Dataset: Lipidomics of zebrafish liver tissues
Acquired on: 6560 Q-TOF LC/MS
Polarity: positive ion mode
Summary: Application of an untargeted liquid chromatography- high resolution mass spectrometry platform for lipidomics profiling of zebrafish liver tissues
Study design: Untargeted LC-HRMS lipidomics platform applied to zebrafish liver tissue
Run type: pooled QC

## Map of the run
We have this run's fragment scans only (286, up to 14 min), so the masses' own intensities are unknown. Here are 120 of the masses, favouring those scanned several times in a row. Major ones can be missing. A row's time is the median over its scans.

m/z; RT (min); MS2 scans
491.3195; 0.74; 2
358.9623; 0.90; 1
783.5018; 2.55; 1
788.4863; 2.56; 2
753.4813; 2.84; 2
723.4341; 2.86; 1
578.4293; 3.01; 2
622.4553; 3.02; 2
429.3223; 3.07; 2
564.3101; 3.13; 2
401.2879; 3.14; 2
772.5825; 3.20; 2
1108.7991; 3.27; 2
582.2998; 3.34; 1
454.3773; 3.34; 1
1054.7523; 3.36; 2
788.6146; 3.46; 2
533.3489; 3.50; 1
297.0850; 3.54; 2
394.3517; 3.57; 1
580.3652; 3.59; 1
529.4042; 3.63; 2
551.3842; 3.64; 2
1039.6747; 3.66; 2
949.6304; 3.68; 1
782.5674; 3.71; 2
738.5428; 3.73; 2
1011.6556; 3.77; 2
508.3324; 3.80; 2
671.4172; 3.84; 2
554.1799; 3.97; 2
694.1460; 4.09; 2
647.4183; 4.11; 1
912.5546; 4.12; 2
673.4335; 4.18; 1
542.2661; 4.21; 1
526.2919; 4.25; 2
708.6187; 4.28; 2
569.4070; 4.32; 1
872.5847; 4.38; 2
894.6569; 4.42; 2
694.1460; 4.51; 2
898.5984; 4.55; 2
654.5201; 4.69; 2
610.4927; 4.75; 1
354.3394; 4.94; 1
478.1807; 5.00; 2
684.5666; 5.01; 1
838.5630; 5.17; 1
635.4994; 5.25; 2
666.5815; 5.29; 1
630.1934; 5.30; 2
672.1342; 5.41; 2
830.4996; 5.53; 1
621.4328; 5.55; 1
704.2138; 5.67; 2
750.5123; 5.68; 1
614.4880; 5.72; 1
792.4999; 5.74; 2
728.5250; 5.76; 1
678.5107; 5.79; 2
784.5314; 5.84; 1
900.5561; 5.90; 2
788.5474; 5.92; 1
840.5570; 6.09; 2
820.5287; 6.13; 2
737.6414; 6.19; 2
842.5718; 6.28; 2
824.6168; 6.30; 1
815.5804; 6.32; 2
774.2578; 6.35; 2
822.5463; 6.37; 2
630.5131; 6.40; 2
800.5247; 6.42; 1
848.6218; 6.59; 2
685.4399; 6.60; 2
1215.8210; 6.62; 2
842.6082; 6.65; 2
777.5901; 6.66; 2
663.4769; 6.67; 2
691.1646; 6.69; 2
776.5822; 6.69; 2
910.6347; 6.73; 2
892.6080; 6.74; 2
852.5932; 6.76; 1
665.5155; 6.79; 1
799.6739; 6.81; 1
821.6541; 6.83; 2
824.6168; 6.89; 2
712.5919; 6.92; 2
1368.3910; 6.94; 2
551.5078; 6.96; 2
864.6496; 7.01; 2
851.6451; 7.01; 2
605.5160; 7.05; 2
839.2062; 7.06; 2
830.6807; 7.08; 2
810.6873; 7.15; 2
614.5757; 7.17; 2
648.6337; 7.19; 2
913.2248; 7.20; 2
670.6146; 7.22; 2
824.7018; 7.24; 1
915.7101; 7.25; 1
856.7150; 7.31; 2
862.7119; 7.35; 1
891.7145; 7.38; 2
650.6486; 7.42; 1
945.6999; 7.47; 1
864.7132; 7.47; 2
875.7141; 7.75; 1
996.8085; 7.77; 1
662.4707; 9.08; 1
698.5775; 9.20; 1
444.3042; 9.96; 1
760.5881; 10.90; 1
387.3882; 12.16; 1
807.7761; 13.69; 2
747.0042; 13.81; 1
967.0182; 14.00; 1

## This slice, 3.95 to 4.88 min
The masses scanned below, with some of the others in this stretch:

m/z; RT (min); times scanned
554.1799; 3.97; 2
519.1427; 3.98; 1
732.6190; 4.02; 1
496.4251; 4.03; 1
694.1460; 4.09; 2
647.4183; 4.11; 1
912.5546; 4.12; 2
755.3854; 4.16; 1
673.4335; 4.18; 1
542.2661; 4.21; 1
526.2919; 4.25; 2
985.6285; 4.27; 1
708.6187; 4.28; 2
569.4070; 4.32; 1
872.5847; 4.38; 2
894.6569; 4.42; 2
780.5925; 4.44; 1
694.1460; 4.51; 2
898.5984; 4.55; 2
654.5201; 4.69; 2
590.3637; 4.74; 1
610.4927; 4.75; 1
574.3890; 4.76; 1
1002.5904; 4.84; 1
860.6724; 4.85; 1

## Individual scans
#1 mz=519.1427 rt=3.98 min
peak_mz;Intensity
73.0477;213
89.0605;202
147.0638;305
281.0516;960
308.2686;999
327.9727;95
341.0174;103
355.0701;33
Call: Reads as siloxane background ion. A better scan would help confirm this. (p = 0.93)

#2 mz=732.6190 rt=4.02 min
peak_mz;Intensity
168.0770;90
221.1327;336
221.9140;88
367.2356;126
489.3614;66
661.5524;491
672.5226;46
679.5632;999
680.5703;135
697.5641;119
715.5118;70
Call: Best ion formula, uncertain: C45H82NO6+. A better scan would help confirm this. (p = 0.77).
Assigned peaks:
680.5703: C45H76O4+•
679.5632: C45H75O4+ (2 H2O + NH3 lost)
661.5524: C45H73O3+
367.2356: C20H33NO5+•
221.1327: C17H17+

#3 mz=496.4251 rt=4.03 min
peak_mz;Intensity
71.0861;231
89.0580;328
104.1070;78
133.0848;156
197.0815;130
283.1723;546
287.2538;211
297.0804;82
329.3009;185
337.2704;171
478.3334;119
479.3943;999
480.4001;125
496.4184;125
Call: Best ion formula, uncertain: C26H58NO7+. A better scan would help confirm this.

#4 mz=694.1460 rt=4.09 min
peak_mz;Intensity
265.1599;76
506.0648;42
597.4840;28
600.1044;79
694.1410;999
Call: [M+H]+ of C36H30N3O6P3; best candidate, uncertain: c1ccc(OP2(Oc3ccccc3)=NP(Oc3ccccc3)(Oc3ccccc3)=NP(Oc3ccccc3)(Oc3ccccc3)=N2)cc1.

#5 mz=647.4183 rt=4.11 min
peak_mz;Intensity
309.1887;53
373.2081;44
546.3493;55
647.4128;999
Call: Tentatively CCCCCCCCCCCCCCCC(=O)OCCOCCOCCOCCOCCOCCOCCOCCO or a related isomer (C32H64O10, [M+K]+). This ion alone may not settle the call. (p = 0.57).
Assigned peaks:
647.4128: precursor
373.2081: C15H33O10+
309.1887: C14H29O7+

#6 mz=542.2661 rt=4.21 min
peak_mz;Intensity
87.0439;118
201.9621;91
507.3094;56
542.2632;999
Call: Best ion formula, uncertain: C23H47KNNaO7P+. This ion alone may not settle the call.

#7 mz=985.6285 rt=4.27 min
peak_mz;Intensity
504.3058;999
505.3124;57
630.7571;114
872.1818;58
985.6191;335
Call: Tentatively the lipid LPE 18:0 (C23H48NO7P, [2M+Na]+). This ion alone may not settle the call. (p = 0.57)

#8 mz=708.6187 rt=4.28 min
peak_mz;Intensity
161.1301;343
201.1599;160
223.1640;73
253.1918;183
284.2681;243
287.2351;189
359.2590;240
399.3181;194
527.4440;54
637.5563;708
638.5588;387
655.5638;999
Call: The ion is C43H82NO6+. (p = 0.95).
Assigned peaks:
655.5638: C43H75O4+ (2 H2O + NH3 lost)
638.5588: C43H74O3+•
637.5563: C43H73O3+
359.2590: C23H35O3+
287.2351: C20H31O+

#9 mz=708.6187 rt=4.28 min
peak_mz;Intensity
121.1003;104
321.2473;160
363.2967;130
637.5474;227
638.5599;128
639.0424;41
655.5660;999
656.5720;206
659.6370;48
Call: Ion C43H82NO6+, likely [M+NH4]+ of C43H78O6; structure open. (p = 0.76).
Chance of each structure for C43H78O6 [M+NH4]+:
CC(CCC(=O)OCCCCCCCCCCCCCCCCCCCO)C1CCC2C3C(O)CC4CC(O)CCC4(C)C3CC(O)C12C (in silico) 0.13
CCCCCCCCCCCCCCCC(=O)OCC(C)C(O)CCC(C)C1CCC2C3C(O)CC4CC(O)CCC4(C)C3CC(O)C12C (in silico) 0.03
none of these 0.84
Assigned peaks:
655.5660: C43H75O4+ (2 H2O + NH3 lost)
638.5599: C43H74O3+•
121.1003: C9H13+

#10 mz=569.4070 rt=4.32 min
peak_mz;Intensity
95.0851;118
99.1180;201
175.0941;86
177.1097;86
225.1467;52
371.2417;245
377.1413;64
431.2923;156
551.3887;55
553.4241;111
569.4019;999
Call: Best ion formula, uncertain: C30H58NaO8+. This ion alone may not settle the call.

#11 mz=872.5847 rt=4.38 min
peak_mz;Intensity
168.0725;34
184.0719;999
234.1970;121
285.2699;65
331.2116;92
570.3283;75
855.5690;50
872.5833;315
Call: Ion C50H83NO9P+, likely [M+H]+ of C50H82NO9P; structure open. (p = 0.82).
Assigned peaks:
872.5833: precursor
331.2116: C17H31O6+
184.0719: C5H15NO4P+

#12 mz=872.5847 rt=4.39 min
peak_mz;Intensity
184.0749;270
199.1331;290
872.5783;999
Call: Best ion formula, uncertain: C50H83NO9P+. A better scan would help confirm this. (p = 0.87).
Assigned peaks:
872.5783: precursor
199.1331: C11H19O3+
184.0749: C12H10NO+

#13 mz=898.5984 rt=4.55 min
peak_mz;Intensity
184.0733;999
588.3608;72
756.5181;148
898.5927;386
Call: Tentatively the lipid PC 44:10;O (C52H84NO9P, [M+H]+). (p = 0.54).
Assigned peaks:
898.5927: precursor
756.5181: C41H75NO9P+
184.0733: C5H15NO4P+

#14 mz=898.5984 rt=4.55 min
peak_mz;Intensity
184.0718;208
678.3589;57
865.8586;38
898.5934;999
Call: Best ion formula, uncertain: C52H85NO9P+. A better scan would help confirm this. (p = 0.78).
Assigned peaks:
898.5934: precursor

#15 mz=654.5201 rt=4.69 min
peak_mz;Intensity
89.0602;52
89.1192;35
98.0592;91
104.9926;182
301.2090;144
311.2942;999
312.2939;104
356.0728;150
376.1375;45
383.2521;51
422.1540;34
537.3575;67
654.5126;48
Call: Tentatively CCCCCCCCCCCCCCCCCC(=O)OCCOCCOCCOCCOCCOCCOCCOCCO or a related isomer (C34H68O10, [M+NH4]+). (p = 0.70).
Assigned peaks:
654.5126: precursor
311.2942: C20H39O2+

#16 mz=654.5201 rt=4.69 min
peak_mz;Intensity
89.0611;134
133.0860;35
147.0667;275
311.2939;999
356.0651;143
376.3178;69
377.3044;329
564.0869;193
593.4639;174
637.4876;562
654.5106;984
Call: Best ion formula, uncertain: C34H72NO10+. (p = 0.82).
Assigned peaks:
654.5106: precursor
637.4876: C34H69O10+ (NH3 lost)
593.4639: C32H65O9+ (C2H7NO lost)
311.2939: C20H39O2+

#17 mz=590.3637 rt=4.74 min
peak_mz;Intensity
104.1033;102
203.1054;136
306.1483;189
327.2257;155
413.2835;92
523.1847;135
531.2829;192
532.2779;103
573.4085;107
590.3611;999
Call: Best ion formula, uncertain: C28H58NNaO6PS+. A better scan would help confirm this.

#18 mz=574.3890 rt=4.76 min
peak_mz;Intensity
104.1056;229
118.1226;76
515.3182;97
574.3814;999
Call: The ion is C28H58NNaO7P+. A better scan would help confirm this.

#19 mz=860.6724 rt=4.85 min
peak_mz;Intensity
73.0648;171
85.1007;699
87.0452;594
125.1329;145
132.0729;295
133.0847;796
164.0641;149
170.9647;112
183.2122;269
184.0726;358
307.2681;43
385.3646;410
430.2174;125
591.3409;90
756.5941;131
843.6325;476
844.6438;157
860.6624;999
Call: Small ions: 125.1329 C9H17+, 85.1007 C6H13+. No formula scored well. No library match.

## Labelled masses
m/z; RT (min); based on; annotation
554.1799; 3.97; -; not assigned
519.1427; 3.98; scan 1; probably a siloxane background ion
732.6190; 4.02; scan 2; tentatively C45H82NO6+
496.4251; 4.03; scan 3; tentatively C26H58NO7+
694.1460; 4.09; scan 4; tentatively c1ccc(OP2(Oc3ccccc3)=NP(Oc3ccccc3)(Oc3ccccc3)=NP(Oc3ccccc3)(Oc3ccccc3)=N2)cc1, C36H30N3O6P3 [M+H]+, usually a lab contaminant
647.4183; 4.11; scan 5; tentatively CCCCCCCCCCCCCCCC(=O)OCCOCCOCCOCCOCCOCCOCCOCCO or an isomer, C32H64O10 [M+K]+, usually a lab contaminant
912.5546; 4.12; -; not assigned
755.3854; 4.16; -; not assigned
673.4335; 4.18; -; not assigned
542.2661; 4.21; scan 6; tentatively C23H47KNNaO7P+
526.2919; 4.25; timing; probably [M+2Na-H]+ of the molecule that gives 985.6285 (tentatively LPE 18:0)
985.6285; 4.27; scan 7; tentatively LPE 18:0, C23H48NO7P [2M+Na]+
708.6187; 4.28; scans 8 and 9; probably C43H78O6 [M+NH4]+
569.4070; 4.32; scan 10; tentatively C30H58NaO8+
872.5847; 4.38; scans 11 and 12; probably C50H82NO9P [M+H]+
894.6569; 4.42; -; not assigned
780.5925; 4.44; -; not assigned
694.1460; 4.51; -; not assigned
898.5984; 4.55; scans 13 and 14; tentatively PC 44:10;O, C52H84NO9P [M+H]+
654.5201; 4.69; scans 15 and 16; tentatively CCCCCCCCCCCCCCCCCC(=O)OCCOCCOCCOCCOCCOCCOCCOCCO or an isomer, C34H68O10 [M+NH4]+, usually a lab contaminant
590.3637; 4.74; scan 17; tentatively C28H58NNaO6PS+
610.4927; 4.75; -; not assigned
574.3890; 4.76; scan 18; probably C28H58NNaO7P+
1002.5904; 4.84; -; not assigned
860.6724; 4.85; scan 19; not assigned

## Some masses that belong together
- At 4.27 min, 2 masses probably come from one molecule, tentatively LPE 18:0 (C23H48NO7P): 985.6285 [2M+Na]+ and 526.2919 [M+2Na-H]+.